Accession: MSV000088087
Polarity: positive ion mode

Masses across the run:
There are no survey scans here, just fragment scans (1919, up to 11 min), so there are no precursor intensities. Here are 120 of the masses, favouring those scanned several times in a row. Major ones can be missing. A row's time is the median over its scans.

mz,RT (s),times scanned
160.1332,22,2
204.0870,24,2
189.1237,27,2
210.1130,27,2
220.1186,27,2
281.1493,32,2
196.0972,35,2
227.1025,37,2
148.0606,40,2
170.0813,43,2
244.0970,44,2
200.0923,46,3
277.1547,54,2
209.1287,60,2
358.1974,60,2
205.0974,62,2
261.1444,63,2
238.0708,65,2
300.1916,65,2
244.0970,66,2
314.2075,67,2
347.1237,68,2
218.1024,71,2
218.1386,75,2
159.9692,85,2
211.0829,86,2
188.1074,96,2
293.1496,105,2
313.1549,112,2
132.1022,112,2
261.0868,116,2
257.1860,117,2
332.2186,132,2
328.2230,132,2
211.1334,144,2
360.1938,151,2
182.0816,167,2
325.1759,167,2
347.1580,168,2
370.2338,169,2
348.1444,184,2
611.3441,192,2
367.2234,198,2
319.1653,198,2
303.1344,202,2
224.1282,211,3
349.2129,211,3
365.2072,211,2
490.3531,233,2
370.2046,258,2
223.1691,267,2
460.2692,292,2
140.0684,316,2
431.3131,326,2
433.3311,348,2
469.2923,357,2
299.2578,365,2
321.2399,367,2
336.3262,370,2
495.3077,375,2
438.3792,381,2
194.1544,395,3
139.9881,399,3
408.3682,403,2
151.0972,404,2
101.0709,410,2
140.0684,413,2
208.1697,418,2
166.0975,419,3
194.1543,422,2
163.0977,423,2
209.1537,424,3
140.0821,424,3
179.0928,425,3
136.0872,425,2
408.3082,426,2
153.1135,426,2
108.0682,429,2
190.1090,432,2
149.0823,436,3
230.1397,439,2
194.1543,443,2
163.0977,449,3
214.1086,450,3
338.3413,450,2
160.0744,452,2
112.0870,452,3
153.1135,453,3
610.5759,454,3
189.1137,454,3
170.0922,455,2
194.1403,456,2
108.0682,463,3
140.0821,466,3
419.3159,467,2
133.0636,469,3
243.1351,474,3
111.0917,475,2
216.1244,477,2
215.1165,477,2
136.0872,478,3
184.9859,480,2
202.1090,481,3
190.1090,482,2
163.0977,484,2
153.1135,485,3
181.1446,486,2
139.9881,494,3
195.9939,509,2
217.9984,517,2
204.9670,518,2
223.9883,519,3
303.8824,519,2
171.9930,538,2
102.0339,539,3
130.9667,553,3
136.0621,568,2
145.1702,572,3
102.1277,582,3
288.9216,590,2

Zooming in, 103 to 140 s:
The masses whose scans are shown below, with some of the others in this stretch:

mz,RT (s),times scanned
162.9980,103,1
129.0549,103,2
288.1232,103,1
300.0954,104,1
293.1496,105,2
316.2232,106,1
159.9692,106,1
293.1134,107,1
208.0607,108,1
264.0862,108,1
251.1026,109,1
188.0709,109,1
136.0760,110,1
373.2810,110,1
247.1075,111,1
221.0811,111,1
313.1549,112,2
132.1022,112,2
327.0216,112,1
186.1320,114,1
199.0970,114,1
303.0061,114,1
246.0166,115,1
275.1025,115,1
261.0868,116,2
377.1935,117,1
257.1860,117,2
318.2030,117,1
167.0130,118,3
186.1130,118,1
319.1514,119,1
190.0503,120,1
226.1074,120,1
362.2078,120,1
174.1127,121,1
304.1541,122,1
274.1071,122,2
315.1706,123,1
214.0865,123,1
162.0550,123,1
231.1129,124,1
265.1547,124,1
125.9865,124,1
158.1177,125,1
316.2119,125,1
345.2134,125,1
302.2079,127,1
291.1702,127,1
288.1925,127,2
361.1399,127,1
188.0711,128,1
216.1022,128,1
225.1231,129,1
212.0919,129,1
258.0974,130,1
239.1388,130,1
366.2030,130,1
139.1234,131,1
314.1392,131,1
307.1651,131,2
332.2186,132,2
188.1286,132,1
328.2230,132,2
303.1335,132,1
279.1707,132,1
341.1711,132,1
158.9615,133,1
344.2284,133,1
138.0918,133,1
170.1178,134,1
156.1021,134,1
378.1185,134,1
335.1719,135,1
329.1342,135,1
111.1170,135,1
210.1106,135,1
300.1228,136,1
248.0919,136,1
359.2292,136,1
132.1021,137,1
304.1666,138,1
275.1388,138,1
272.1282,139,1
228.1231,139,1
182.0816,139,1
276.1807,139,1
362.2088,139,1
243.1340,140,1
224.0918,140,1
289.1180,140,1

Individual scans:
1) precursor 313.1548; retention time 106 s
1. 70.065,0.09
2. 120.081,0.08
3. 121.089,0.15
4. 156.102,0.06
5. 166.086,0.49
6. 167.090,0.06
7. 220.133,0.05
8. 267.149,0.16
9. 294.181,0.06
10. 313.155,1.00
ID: Ion C18H21N2O3+, likely [M+H]+ of C18H20N2O3; structure open. Confidence 0.95. Class: Carboxylic acids and derivatives.
Ranked candidates for C18H20N2O3 [M+H]+:
- 14% Phe-Phe, NC(Cc1ccccc1)C(=O)NC(Cc1ccccc1)C(=O)O
- 86% something else
Peak formulas, by exact mass:
- 313.155: C18H21N2O3+ precursor
- 267.149: C17H19N2O+ (CH2O2 lost)
- 220.133: C13H18NO2+ (C5H3NO lost)
- 166.086: C9H12NO2+ (C9H9NO lost)
- 156.102: C8H14NO2+ (C10H7NO lost)
- 121.089: C8H11N+•
- 120.081: C8H10N+ (C10H11NO3 lost)
- 70.065: C4H8N+

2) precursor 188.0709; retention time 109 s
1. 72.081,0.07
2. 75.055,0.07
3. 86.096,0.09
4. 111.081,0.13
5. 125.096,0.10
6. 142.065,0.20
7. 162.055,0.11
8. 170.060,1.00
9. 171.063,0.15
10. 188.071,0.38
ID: The ion is C11H10NO2+. Confidence 1.00.
Peak formulas, by exact mass:
- 188.071: C11H10NO2+ precursor
- 170.060: C11H8NO+ (H2O lost)
- 162.055: C9H8NO2+ (C2H2 lost)
- 142.065: C10H8N+ (CH2O2 lost)

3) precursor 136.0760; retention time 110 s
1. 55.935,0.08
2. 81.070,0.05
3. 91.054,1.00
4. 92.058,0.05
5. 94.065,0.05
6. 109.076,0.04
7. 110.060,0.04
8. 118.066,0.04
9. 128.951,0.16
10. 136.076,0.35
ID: The ion is C8H10NO+. Confidence 1.00.
Peak formulas, by exact mass:
- 136.076: C8H10NO+ precursor
- 110.060: C6H8NO+ (C2H2 lost)
- 94.065: C6H8N+ (C2H2O lost)
- 91.054: C7H7+ (CH3NO lost)
- 81.070: C6H9+ (C2HNO lost)

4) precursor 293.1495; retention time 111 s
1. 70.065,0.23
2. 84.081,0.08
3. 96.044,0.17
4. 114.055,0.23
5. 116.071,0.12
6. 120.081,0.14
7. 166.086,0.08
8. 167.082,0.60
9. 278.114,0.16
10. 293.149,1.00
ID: Best ion formula, uncertain: C15H21N2O4+. Confidence 0.81.
Peak formulas, by exact mass:
- 293.149: C15H21N2O4+ precursor
- 167.082: C8H11N2O2+ (C7H10O2 lost)
- 166.086: C9H12NO2+ (C6H9NO2 lost)
- 120.081: C8H10N+ (C7H11NO4 lost)
- 116.071: C5H10NO2+ (C10H11NO2 lost)
- 114.055: C5H8NO2+ (C10H13NO2 lost)
- 96.044: C5H6NO+ (C10H15NO3 lost)
- 84.081: C5H10N+
- 70.065: C4H8N+

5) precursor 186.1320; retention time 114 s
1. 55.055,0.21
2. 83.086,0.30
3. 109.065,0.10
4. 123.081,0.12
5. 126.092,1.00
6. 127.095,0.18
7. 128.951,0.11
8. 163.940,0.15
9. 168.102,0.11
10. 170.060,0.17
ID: Best ion formula, uncertain: C9H17N2O2+. The selected precursor is its M+1 isotope peak. Confidence 0.79.

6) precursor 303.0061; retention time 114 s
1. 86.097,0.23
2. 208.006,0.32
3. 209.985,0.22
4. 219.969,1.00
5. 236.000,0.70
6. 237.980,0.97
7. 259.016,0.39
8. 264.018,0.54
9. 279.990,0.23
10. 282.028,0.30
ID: Precursor loses CO2 to 259.016. Small ions: 86.097 C5H12N+.

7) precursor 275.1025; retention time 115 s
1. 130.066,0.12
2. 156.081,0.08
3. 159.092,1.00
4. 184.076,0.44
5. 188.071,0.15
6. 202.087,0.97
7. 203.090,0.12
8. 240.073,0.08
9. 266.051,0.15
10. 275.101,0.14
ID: Formula C14H14N2O4 ([M+H]+), rings plus double bonds: 9. No structure assigned.
Peak formulas, by exact mass:
- 275.101: C14H15N2O4+ precursor
- 202.087: C12H12NO2+ (C2H3NO2 lost)
- 188.071: C11H10NO2+ (C3H5NO2 lost)
- 184.076: C12H10NO+ (C2H5NO3 lost)
- 159.092: C10H11N2+ (C4H4O4 lost)
- 156.081: C11H10N+ (C3H5NO4 lost)
- 130.066: C9H8N+ (C5H7NO4 lost)

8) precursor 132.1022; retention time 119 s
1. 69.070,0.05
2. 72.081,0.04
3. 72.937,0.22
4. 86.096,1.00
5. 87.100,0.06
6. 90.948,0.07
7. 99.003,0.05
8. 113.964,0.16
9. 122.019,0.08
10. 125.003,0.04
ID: Ion C6H14NO2+, likely [M+H]+ of C6H13NO2; structure open. Confidence 0.99. Class: Carboxylic acids and derivatives.
Ranked candidates for C6H13NO2 [M+H]+:
- 29% Leucine, CC(C)CC(N)C(=O)O
- 12% Isoleucine, CCC(C)C(N)C(=O)O
- 5% Norleucine, CCCCC(N)C(=O)O
- 54% something else
Peak formulas, by exact mass:
- 86.096: C5H12N+ (CH2O2 lost)
- 72.081: C4H10N+ (C2H4O2 lost)
- 69.070: C5H9+ (CH5NO2 lost)

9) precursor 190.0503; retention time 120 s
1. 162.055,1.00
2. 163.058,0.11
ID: Ion C10H8NO3+, likely [M+H]+ of C10H7NO3; structure open. Confidence 0.86.
Ranked candidates for C10H7NO3 [M+H]+:
- 13% Kynurenic acid, O=C(O)c1cc(=O)c2ccccc2[nH]1
- 87% something else
Peak formulas, by exact mass:
- 162.055: C9H8NO2+ (CO lost)

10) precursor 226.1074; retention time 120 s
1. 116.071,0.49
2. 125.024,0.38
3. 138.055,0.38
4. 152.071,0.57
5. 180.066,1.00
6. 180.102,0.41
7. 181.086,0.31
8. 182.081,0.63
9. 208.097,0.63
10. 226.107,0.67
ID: Ion C11H16NO4+, likely [M+H]+ of C11H15NO4; structure open. Confidence 0.84.
Peak formulas, by exact mass:
- 226.107: C11H16NO4+ precursor
- 208.097: C11H14NO3+ (H2O lost)
- 182.081: C9H12NO3+ (C2H4O lost)
- 181.086: C10H13O3+ (CH3NO lost)
- 180.102: C10H14NO2+ (CH2O2 lost)
- 180.066: C9H10NO3+ (C2H6O lost)
- 152.071: C8H10NO2+ (C3H6O2 lost)
- 138.055: C7H8NO2+ (C4H8O2 lost)
- 125.024: C6H5O3+ (C5H11NO lost)
- 116.071: C5H10NO2+ (C6H6O2 lost)

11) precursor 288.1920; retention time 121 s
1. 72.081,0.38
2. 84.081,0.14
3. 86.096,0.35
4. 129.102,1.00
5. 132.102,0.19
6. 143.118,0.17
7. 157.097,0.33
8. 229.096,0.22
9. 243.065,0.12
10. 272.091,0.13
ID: Ion C13H26N3O4+, likely [M+H]+ of C13H25N3O4; structure open. Confidence 0.92.
Peak formulas, by exact mass:
- 157.097: C7H13N2O2+ (C6H13NO2 lost)
- 143.118: C7H15N2O+ (C6H11NO3 lost)
- 132.102: C6H14NO2+ (C7H12N2O2 lost)
- 129.102: C6H13N2O+ (C7H13NO3 lost)
- 86.096: C5H12N+
- 84.081: C5H10N+
- 72.081: C4H10N+

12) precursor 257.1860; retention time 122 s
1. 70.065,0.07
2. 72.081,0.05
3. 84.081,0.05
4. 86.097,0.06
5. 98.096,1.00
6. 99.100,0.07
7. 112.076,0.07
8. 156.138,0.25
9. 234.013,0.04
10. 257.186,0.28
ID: Ion C13H25N2O3+, likely [M+H]+ of C13H24N2O3; structure open. Confidence 0.91. Class: Carboxylic acids and derivatives.
Peak formulas, by exact mass:
- 257.186: C13H25N2O3+ precursor
- 156.138: C9H18NO+ (C4H7NO2 lost)
- 112.076: C6H10NO+ (C7H15NO2 lost)
- 98.096: C6H12N+ (C7H13NO3 lost)
- 86.097: C5H12N+ (C8H13NO3 lost)
- 84.081: C5H10N+ (C8H15NO3 lost)
- 72.081: C4H10N+ (C9H15NO3 lost)
- 70.065: C4H8N+ (C9H17NO3 lost)

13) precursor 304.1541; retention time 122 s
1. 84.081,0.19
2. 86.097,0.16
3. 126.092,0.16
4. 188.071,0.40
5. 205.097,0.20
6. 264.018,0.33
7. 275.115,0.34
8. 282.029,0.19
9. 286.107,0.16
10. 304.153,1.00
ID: Best ion formula, uncertain: C17H22NO4+. Confidence 0.86.
Ranked candidates for C17H21NO4 [M+H]+:
- 21% Hydromorphinol, CN1CCC23c4c5ccc(O)c4OC2C(O)CCC3(O)C1C5
- 3% CC(C)CCOC(=O)Cc1c(O)n(C)c2ccccc2c1=O
- 76% something else
Peak formulas, by exact mass:
- 304.153: C17H22NO4+ precursor
- 275.115: C15H17NO4+•
- 188.071: C11H10NO2+ (C6H12O2 lost)
- 126.092: C7H12NO+ (C10H10O3 lost)
- 86.097: C5H12N+
- 84.081: C5H10N+

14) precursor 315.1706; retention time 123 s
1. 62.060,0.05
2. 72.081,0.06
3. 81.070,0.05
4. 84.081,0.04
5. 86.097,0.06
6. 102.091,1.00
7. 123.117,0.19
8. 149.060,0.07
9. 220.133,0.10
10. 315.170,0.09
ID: Ion C18H23N2O3+, likely [M+H]+ of C18H22N2O3; structure open. Confidence 0.76.
Peak formulas, by exact mass:
- 315.170: C18H23N2O3+ precursor
- 220.133: C13H18NO2+ (C5H5NO lost)
- 149.060: C9H9O2+ (C9H14N2O lost)
- 123.117: C9H15+ (C9H8N2O3 lost)
- 102.091: C5H12NO+
- 86.097: C5H12N+
- 84.081: C5H10N+
- 81.070: C6H9+
- 72.081: C4H10N+
- 62.060: C2H8NO+

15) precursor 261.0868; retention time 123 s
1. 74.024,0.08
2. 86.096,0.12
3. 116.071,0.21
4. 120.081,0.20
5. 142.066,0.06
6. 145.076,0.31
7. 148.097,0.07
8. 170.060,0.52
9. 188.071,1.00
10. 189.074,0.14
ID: The ion is C13H13N2O4+. Confidence 0.92.
Peak formulas, by exact mass:
- 188.071: C11H10NO2+ (C2H3NO2 lost)
- 170.060: C11H8NO+ (C2H5NO3 lost)
- 145.076: C9H9N2+ (C4H4O4 lost)
- 142.066: C10H8N+ (C3H5NO4 lost)
- 120.081: C8H10N+ (C5H3NO4 lost)
- 74.024: C2H4NO2+ (C11H9NO2 lost)

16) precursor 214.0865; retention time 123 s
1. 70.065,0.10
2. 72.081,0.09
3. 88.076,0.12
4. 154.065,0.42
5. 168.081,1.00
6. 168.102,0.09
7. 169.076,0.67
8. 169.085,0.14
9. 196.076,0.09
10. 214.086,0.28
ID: Best ion formula, uncertain: C13H12NO2+. Confidence 0.55.
Peak formulas, by exact mass:
- 214.086: C13H12NO2+ precursor
- 196.076: C13H10NO+ (H2O lost)
- 168.081: C12H10N+ (CH2O2 lost)
- 154.065: C11H8N+ (C2H4O2 lost)

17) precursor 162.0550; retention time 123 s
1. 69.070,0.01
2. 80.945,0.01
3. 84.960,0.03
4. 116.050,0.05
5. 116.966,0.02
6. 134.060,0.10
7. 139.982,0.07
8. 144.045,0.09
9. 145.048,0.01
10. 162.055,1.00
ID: Ion C9H8NO2+, likely [M+H]+ of C9H7NO2; structure open. Confidence 0.81.
Ranked candidates for C9H7NO2 [M+H]+:
- 13% 2,4-Quinolinediol, Oc1cc(O)c2ccccc2n1
- 4% 2,3-dihydroisoquinoline-1,4-dione, O=C1CNC(=O)c2ccccc21
- 3% quinoline-2,6-diol, Oc1ccc2nc(O)ccc2c1
- 3% 1,2-dihydroisoquinoline-3,4-dione, O=C1NCc2ccccc2C1=O
- 77% something else
Peak formulas, by exact mass:
- 162.055: C9H8NO2+ precursor
- 144.045: C9H6NO+ (H2O lost)
- 134.060: C8H8NO+ (CO lost)
- 116.050: C8H6N+ (CH2O2 lost)

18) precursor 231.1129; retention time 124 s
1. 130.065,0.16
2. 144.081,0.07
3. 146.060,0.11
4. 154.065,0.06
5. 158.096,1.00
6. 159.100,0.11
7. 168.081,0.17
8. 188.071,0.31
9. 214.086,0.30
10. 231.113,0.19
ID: [M+H]+, C13H14N2O2, C(=O)(O)C1Cc2c([nH]c3ccccc23)C(C)N1, Tetrahydroharman-3-carboxylic acid [level 2]. (Alkaloids and derivatives / Harmala alkaloids).
Peak formulas, by exact mass:
- 231.113: C13H15N2O2+ precursor
- 214.086: C13H12NO2+ (NH3 lost)
- 188.071: C11H10NO2+ (C2H5N lost)
- 168.081: C12H10N+ (CH5NO2 lost)
- 158.096: C11H12N+ (C2H3NO2 lost)
- 154.065: C11H8N+ (C2H7NO2 lost)
- 146.060: C9H8NO+ (C4H7NO lost)
- 144.081: C10H10N+ (C3H5NO2 lost)
- 130.065: C9H8N+ indolylmethyl (quinolinium)

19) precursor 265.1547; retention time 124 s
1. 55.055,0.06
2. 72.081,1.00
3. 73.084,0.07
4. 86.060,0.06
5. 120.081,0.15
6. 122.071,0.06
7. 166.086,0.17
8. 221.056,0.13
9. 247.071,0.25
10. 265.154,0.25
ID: C14H20N2O3, [M+H]+: Valylphenylalanine or an isomer (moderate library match). CC(C)C(N)C(=O)NC(Cc1ccccc1)C(=O)O.
Peak formulas, by exact mass:
- 265.154: C14H21N2O3+ precursor
- 166.086: C9H12NO2+ (C5H9NO lost)
- 120.081: C8H10N+ (C6H11NO3 lost)
- 72.081: C4H10N+ (C10H11NO3 lost)
- 55.055: C4H7+

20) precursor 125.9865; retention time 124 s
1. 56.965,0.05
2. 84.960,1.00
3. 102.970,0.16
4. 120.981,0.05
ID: Likely calcium adduct ion: CaC3H4NO2+. Confidence 0.65.

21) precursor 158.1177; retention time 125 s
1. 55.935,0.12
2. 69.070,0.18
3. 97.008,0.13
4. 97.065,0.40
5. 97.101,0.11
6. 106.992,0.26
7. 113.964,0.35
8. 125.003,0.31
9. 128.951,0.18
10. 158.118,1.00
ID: The ion is C8H16NO2+.

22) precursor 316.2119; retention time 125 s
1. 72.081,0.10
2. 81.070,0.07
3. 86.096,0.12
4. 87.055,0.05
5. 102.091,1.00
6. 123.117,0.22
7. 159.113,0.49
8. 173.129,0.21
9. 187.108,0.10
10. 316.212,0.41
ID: Ion C16H30NO5+, likely [M+H]+ of C16H29NO5; structure open. A better scan would help confirm this. Confidence 0.85.
Ranked candidates for C16H29NO5 [M+H]+:
- 9% COC(=O)CCC(=O)OCCN1C(C)(C)CC(O)CC1(C)C
- 3% CC1(C)CC(OC(=O)CCCC(=O)O)CC(C)(C)N1CCO (in silico)
- 88% something else
Peak formulas, by exact mass:
- 316.212: C16H30NO5+ precursor
- 123.117: C9H15+ (C7H15NO5 lost)
- 102.091: C5H12NO+
- 86.096: C5H12N+
- 81.070: C6H9+
- 72.081: C4H10N+

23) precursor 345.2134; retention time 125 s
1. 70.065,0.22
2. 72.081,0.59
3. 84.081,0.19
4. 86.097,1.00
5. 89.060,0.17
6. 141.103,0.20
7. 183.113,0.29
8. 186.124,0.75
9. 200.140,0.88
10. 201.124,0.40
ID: Ion C15H29N4O5+, likely [M+H]+ of C15H28N4O5; structure open. Confidence 0.98.
Peak formulas, by exact mass:
- 201.124: C9H17N2O3+ (C6H12N2O2 lost)
- 200.140: C9H18N3O2+ (C6H11NO3 lost)
- 186.124: C8H16N3O2+ (C7H13NO3 lost)
- 183.113: C9H15N2O2+ (C6H14N2O3 lost)
- 141.103: C7H13N2O+
- 89.060: C4H9O2+
- 86.097: C5H12N+
- 84.081: C5H10N+
- 72.081: C4H10N+
- 70.065: C4H8N+

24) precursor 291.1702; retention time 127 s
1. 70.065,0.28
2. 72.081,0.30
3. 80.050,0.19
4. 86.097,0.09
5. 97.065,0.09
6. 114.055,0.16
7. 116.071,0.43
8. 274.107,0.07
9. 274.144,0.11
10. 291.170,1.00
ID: Ion C16H23N2O3+, likely [M]+ of C16H23N2O3; structure open. Confidence 0.82.
Ranked candidates for C16H23N2O3 [M]+:
- 22% O=C(O)C1CCCN1C(=O)CCCCC[n+]1ccccc1 (in silico)
- 78% something else
Peak formulas, by exact mass:
- 291.170: C16H23N2O3+ precursor
- 274.144: C16H20NO3+ (NH3 lost)
- 116.071: C5H10NO2+ (C11H13NO lost)
- 114.055: C5H8NO2+ (C11H15NO lost)
- 97.065: C6H9O+ (C10H14N2O2 lost)
- 86.097: C5H12N+
- 80.050: C5H6N+
- 72.081: C4H10N+
- 70.065: C4H8N+

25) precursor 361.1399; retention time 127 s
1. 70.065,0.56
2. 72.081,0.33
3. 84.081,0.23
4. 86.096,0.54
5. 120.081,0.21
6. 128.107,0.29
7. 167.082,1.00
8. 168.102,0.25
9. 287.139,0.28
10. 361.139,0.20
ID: Best ion formula, uncertain: C18H21N2O6+. Confidence 0.63.
Ranked candidates for C18H20N2O6 [M+H]+:
- 8% COc1cc(C=CC(=O)OCC2NC(=O)C3CCCN3C2=O)ccc1O (in silico)
- 3% 3-Methoxytyramine BX, COc1cc(CCN=CC=C2C=C(C(=O)O)NC(C(=O)O)C2)ccc1O
- 89% something else
Peak formulas, by exact mass:
- 361.139: C18H21N2O6+ precursor
- 287.139: C16H19N2O3+ (C2H2O3 lost)
- 168.102: C9H14NO2+ (C9H7NO4 lost)
- 167.082: C8H11N2O2+ (C10H10O4 lost)
- 128.107: C7H14NO+
- 120.081: C8H10N+
- 86.096: C5H12N+
- 84.081: C5H10N+
- 72.081: C4H10N+
- 70.065: C4H8N+

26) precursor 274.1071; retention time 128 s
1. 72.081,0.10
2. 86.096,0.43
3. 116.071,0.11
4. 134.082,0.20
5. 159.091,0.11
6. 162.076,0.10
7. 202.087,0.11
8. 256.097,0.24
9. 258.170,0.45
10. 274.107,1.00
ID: Best ion formula, uncertain: C15H16NO4+.

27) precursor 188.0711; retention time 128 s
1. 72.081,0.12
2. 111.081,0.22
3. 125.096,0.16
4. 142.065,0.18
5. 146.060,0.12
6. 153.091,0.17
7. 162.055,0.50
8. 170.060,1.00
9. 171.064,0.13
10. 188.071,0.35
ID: The ion is C11H10NO2+. Confidence 1.00.
Peak formulas, by exact mass:
- 188.071: C11H10NO2+ precursor
- 170.060: C11H8NO+ (H2O lost)
- 162.055: C9H8NO2+ (C2H2 lost)
- 146.060: C9H8NO+ (C2H2O lost)
- 142.065: C10H8N+ (CH2O2 lost)

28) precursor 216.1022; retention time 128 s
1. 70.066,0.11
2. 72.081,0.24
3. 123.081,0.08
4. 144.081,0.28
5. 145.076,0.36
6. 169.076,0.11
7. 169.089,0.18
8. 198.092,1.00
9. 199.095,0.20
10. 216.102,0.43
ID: Best ion formula, uncertain: C13H14NO2+. Confidence 0.89.
Peak formulas, by exact mass:
- 216.102: C13H14NO2+ precursor
- 198.092: C13H12NO+ (H2O lost)
- 169.089: C12H11N+•
- 144.081: C10H10N+ (C3H4O2 lost)
- 123.081: C8H11O+ (C5H3NO lost)
- 70.066: C4H8N+ (C9H6O2 lost)

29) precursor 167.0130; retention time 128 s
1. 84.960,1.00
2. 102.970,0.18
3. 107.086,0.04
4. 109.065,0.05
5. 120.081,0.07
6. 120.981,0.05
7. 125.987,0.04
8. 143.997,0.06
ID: Likely inorganic or metal-containing ion. Confidence 0.80.

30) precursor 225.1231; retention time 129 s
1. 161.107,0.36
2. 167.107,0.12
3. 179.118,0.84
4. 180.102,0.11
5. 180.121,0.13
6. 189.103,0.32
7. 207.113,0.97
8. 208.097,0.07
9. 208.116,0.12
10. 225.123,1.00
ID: Ion C11H17N2O3+, likely [M+H]+ of C11H16N2O3; structure open. Confidence 0.95.
Peak formulas, by exact mass:
- 225.123: C11H17N2O3+ precursor
- 208.097: C11H14NO3+ (NH3 lost)
- 207.113: C11H15N2O2+ (H2O lost)
- 189.103: C11H13N2O+ (2 H2O lost)
- 180.102: C10H14NO2+ (CH3NO lost)
- 179.118: C10H15N2O+ (CH2O2 lost)
- 167.107: C10H15O2+ (CH2N2O lost)
- 161.107: C10H13N2+ (CH2O2 + H2O lost)

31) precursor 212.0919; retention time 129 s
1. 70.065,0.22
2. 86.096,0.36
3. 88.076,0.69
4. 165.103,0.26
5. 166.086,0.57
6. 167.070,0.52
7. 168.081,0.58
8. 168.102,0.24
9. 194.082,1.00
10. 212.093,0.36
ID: Ion C10H14NO4+, likely [M+H]+ of C10H13NO4; structure open. Confidence 0.84.
Peak formulas, by exact mass:
- 212.093: C10H14NO4+ precursor
- 194.082: C10H12NO3+ (H2O lost)
- 168.102: C9H14NO2+ (CO2 lost)
- 167.070: C9H11O3+ (CH3NO lost)
- 166.086: C9H12NO2+ (CH2O2 lost)
- 88.076: C4H10NO+ (C6H4O3 lost)
- 70.065: C4H8N+ (C6H6O4 lost)

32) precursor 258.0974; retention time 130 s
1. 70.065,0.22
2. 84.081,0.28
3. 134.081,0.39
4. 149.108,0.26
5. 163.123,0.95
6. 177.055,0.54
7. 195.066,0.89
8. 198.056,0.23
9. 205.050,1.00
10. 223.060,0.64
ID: The ion is C11H16NO6+. Confidence 0.98.
Peak formulas, by exact mass:
- 223.060: C11H11O5+ (H2O + NH3 lost)
- 205.050: C11H9O4+ (2 H2O + NH3 lost)
- 195.066: C10H11O4+ (CH5NO2 lost)
- 177.055: C10H9O3+

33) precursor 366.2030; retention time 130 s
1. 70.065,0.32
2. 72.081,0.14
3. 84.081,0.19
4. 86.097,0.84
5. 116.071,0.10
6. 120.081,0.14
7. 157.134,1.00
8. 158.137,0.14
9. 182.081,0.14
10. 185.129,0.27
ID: Ion C18H28N3O5+, likely [M+H]+ of C18H27N3O5; structure open. Confidence 0.96. Class: Polypeptides.
Ranked candidates for C18H27N3O5 [M+H]+:
- 17% Ile-Ala-Tyr, CCC(C)C(N)C(=O)NC(C)C(=O)NC(Cc1ccc(O)cc1)C(=O)O
- 10% Ala-Ile-Tyr, CCC(C)C(NC(=O)C(C)N)C(=O)NC(Cc1ccc(O)cc1)C(=O)O
- 6% Leu-Ala-Tyr, CC(C)CC(N)C(=O)NC(C)C(=O)NC(Cc1ccc(O)cc1)C(=O)O
- 67% something else
Peak formulas, by exact mass:
- 185.129: C9H17N2O2+ (C9H11NO3 lost)
- 182.081: C9H12NO3+ (C9H16N2O2 lost)
- 157.134: C8H17N2O+
- 120.081: C8H10N+
- 116.071: C5H10NO2+
- 86.097: C5H12N+
- 84.081: C5H10N+
- 72.081: C4H10N+
- 70.065: C4H8N+

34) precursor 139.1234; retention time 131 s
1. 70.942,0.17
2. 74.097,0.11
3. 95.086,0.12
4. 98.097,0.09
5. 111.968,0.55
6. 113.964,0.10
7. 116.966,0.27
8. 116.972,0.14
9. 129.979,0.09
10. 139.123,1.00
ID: Best ion formula, uncertain: C8H15N2+. Possibly formed in the source.

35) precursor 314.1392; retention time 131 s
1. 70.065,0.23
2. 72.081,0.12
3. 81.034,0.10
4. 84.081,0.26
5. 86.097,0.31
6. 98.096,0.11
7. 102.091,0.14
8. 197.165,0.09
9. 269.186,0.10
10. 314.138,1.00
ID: Formula candidates: C18H20NO4+ 0.62. Top candidate: [M+H]+ of C18H19NO4. If C18H20NO4+: fragments: 102.091 C5H12NO+, 98.096 C6H12N+, 86.097 C5H12N+, 84.081 C5H10N+, 81.034 C5H5O+, 72.081 C4H10N+, 70.065 C4H8N+.

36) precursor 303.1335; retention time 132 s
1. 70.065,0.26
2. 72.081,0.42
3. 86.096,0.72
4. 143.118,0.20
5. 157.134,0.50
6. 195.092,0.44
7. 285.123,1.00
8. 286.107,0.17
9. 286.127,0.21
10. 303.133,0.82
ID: The ion is C16H19N2O4+. Confidence 0.92.
Peak formulas, by exact mass:
- 303.133: C16H19N2O4+ precursor
- 286.107: C16H16NO4+ (NH3 lost)
- 285.123: C16H17N2O3+ (H2O lost)
- 195.092: C13H11N2+ (C3H8O4 lost)
- 86.096: C5H12N+
- 72.081: C4H10N+
- 70.065: C4H8N+

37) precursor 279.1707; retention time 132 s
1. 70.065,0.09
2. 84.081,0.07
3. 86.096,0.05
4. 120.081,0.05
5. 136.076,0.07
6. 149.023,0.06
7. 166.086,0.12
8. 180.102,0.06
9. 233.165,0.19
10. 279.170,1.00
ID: Ion C15H23N2O3+, likely [M+H]+ of C15H22N2O3; structure open. Confidence 0.75.
Peak formulas, by exact mass:
- 279.170: C15H23N2O3+ precursor
- 233.165: C14H21N2O+ (CH2O2 lost)
- 180.102: C10H14NO2+ (C5H9NO lost)
- 166.086: C9H12NO2+ (C6H11NO lost)
- 149.023: C8H5O3+ (C7H18N2 lost)
- 136.076: C8H10NO+ (C7H13NO2 lost)
- 120.081: C8H10N+ (C7H13NO3 lost)
- 86.096: C5H12N+ (C10H11NO3 lost)
- 84.081: C5H10N+ (C10H13NO3 lost)
- 70.065: C4H8N+

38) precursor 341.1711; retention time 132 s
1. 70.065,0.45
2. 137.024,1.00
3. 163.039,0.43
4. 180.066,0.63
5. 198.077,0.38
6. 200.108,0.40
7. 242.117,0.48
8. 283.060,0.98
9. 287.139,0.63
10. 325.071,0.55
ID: Ion C16H25N2O6+, likely [M+H]+ of C16H24N2O6; structure open. A better scan would help confirm this. Confidence 0.72.
Peak formulas, by exact mass:
- 287.139: C16H19N2O3+ (3 H2O lost)
- 242.117: C15H16NO2+
- 200.108: C13H14NO+
- 198.077: C9H12NO4+ (C7H13NO2 lost)
- 180.066: C9H10NO3+ (C7H15NO3 lost)
- 163.039: C9H7O3+ (C7H18N2O3 lost)
- 137.024: C7H5O3+
- 70.065: C4H8N+

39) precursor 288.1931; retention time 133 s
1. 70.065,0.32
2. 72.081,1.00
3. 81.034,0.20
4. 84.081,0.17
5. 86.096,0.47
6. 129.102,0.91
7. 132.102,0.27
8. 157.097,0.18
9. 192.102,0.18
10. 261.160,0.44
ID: Ion C13H26N3O4+, likely [M+H]+ of C13H25N3O4; structure open. A better scan would help confirm this. Confidence 0.73.
Peak formulas, by exact mass:
- 192.102: C11H14NO2+
- 157.097: C7H13N2O2+ (C6H13NO2 lost)
- 132.102: C6H14NO2+ (C7H12N2O2 lost)
- 129.102: C6H13N2O+ (C7H13NO3 lost)
- 86.096: C5H12N+
- 84.081: C5H10N+
- 81.034: C5H5O+
- 72.081: C4H10N+
- 70.065: C4H8N+

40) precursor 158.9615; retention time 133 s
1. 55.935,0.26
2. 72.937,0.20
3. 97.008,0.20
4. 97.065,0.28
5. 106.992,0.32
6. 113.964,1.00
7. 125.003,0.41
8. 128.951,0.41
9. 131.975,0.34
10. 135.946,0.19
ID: Likely salt cluster ion. Confidence 0.80.

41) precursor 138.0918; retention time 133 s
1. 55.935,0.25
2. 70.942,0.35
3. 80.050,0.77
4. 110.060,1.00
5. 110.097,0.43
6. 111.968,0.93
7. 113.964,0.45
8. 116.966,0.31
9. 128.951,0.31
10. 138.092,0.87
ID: Best ion formula, uncertain: C8H12NO+. A better scan would help confirm this.

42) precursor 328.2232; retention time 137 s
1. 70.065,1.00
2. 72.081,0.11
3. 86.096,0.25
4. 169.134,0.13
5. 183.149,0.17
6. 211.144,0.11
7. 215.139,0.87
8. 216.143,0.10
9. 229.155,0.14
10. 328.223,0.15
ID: Ion C16H30N3O4+, likely [M+H]+ of C16H29N3O4; structure open. Confidence 1.00. Class: Carboxylic acids and derivatives.
Ranked candidates for C16H29N3O4 [M+H]+:
- 28% Ile-Pro-Val, CCC(C)C(N)C(=O)N1CCCC1C(=O)NC(C(=O)O)C(C)C
- 10% Leu-Pro-Val, CC(C)CC(N)C(=O)N1CCCC1C(=O)NC(C(=O)O)C(C)C
- 3% CCC(C)C(NC(=O)C1CCCN1C(=O)C(N)C(C)C)C(=O)O
- 59% something else
Peak formulas, by exact mass:
- 328.223: C16H30N3O4+ precursor
- 229.155: C11H21N2O3+ (C5H9NO lost)
- 215.139: C10H19N2O3+ (C6H11NO lost)
- 211.144: C11H19N2O2+ (C5H11NO2 lost)
- 183.149: C10H19N2O+ (C6H11NO3 lost)
- 169.134: C9H17N2O+ (C7H13NO3 lost)
- 86.096: C5H12N+
- 72.081: C4H10N+
- 70.065: C4H8N+

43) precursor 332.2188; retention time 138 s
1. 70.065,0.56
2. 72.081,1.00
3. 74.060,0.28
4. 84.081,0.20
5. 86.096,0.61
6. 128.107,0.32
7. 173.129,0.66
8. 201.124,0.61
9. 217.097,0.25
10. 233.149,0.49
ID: Ion C15H30N3O5+, likely [M+H]+ of C15H29N3O5; structure open. Confidence 0.95. Class: Polypeptides.
Ranked candidates for C15H29N3O5 [M+H]+:
- 12% Val-Thr-Leu, CC(C)CC(NC(=O)C(NC(=O)C(N)C(C)C)C(C)O)C(=O)O
- 5% Val-Thr-Ile, CCC(C)C(NC(=O)C(NC(=O)C(N)C(C)C)C(C)O)C(=O)O
- 83% something else
Peak formulas, by exact mass:
- 233.149: C10H21N2O4+ (C5H9NO lost)
- 201.124: C9H17N2O3+ (C6H13NO2 lost)
- 173.129: C8H17N2O2+ (C7H13NO3 lost)
- 128.107: C7H14NO+
- 86.096: C5H12N+
- 84.081: C5H10N+
- 74.060: C3H8NO+
- 72.081: C4H10N+
- 70.065: C4H8N+

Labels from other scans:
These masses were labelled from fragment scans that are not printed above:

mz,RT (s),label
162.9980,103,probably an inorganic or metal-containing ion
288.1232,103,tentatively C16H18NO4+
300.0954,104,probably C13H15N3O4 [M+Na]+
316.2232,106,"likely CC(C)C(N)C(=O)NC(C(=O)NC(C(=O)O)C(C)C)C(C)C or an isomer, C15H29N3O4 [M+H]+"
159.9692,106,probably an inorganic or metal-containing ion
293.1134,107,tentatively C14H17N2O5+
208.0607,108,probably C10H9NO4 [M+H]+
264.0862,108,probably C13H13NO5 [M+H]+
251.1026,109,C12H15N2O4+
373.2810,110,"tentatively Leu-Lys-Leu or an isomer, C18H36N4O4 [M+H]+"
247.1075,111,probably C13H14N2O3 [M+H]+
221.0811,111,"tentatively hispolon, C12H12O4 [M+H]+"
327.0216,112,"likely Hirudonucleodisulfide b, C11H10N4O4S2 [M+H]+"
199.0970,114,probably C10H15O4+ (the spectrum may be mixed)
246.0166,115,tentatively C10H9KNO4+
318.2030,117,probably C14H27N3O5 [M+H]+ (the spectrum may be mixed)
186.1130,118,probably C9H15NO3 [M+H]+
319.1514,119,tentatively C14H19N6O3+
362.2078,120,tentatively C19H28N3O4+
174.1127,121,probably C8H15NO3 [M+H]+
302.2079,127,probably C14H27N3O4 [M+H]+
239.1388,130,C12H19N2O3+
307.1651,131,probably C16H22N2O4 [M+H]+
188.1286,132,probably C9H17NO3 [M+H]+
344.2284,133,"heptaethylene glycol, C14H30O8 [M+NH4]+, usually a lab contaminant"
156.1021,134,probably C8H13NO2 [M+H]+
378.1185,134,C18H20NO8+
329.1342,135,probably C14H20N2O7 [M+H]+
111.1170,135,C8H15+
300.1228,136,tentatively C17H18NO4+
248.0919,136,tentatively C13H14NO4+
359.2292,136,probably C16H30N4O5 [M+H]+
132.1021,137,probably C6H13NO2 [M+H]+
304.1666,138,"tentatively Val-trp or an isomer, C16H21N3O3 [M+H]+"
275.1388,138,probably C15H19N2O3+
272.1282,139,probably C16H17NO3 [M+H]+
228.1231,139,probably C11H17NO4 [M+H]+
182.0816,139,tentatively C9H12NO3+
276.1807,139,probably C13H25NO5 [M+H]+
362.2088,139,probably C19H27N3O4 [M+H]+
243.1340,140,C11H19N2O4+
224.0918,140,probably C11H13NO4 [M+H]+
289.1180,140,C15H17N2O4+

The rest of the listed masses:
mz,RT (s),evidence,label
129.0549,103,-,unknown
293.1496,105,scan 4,tentatively C15H21N2O4+
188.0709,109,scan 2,C11H10NO2+
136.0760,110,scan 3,C8H10NO+
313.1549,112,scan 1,probably C18H20N2O3 [M+H]+
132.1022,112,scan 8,probably C6H13NO2 [M+H]+
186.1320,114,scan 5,perhaps an isotope peak of C9H17N2O2+
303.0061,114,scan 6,unknown
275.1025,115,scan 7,probably C14H14N2O4 [M+H]+
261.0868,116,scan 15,C13H13N2O4+
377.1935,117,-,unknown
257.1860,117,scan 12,probably C13H24N2O3 [M+H]+
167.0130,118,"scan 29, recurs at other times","probably an inorganic or metal-containing ion (perhaps background, or a peak's tail)"
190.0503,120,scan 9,probably C10H7NO3 [M+H]+
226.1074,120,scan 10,probably C11H15NO4 [M+H]+
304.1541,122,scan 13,tentatively C17H22NO4+
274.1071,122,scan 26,tentatively C15H16NO4+
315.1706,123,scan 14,probably C18H22N2O3 [M+H]+
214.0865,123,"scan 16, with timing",probably [M+H-NH3]+ of the molecule that gives 231.1129 (putatively Tetrahydroharman-3-carboxylic acid)
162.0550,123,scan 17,probably C9H7NO2 [M+H]+
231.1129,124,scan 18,"putatively Tetrahydroharman-3-carboxylic acid, C13H14N2O2 [M+H]+"
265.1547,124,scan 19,"tentatively Valylphenylalanine or an isomer, C14H20N2O3 [M+H]+"
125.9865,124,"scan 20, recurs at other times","probably a calcium adduct ion (perhaps background, or a peak's tail)"
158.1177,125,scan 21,probably C8H16NO2+
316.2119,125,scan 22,probably C16H29NO5 [M+H]+
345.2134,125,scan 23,probably C15H28N4O5 [M+H]+
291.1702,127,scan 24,probably C16H23N2O3 [M]+
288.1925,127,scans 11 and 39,probably C13H25N3O4 [M+H]+
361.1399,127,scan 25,tentatively C18H21N2O6+
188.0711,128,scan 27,C11H10NO2+
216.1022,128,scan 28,tentatively C13H14NO2+
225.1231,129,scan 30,probably C11H16N2O3 [M+H]+
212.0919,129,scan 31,probably C10H13NO4 [M+H]+
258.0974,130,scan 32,C11H16NO6+
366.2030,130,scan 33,probably C18H27N3O5 [M+H]+
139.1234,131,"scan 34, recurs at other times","tentatively C8H15N2+ (perhaps background, or a peak's tail)"
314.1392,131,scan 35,unknown
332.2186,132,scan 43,probably C15H29N3O5 [M+H]+
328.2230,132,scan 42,probably C16H29N3O4 [M+H]+
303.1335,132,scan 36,C16H19N2O4+
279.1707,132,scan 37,probably C15H22N2O3 [M+H]+
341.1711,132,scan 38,probably C16H24N2O6 [M+H]+
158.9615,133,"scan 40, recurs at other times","probably a salt cluster ion (perhaps background, or a peak's tail)"
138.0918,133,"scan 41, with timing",probably [M+H-H2O]+ of the molecule that gives 156.1021 (C8H13NO2)
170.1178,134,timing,probably [M+H-H2O]+ of the molecule that gives 188.1286 (C9H17NO3)
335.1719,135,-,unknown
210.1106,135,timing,probably [M+Na]+ of the molecule that gives 188.1286 (C9H17NO3)

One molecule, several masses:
- At 124 s, 2 masses probably come from one molecule, putatively Tetrahydroharman-3-carboxylic acid (C13H14N2O2): 231.1129 [M+H]+ and 214.0865 [M+H-NH3]+.
- At 132 s, 3 masses probably come from one molecule, C9H17NO3: 188.1286 [M+H]+, 210.1106 [M+Na]+ and 170.1178 [M+H-H2O]+.
- At 134 s, 2 masses probably come from one molecule, C8H13NO2: 156.1021 [M+H]+ and 138.0918 [M+H-H2O]+.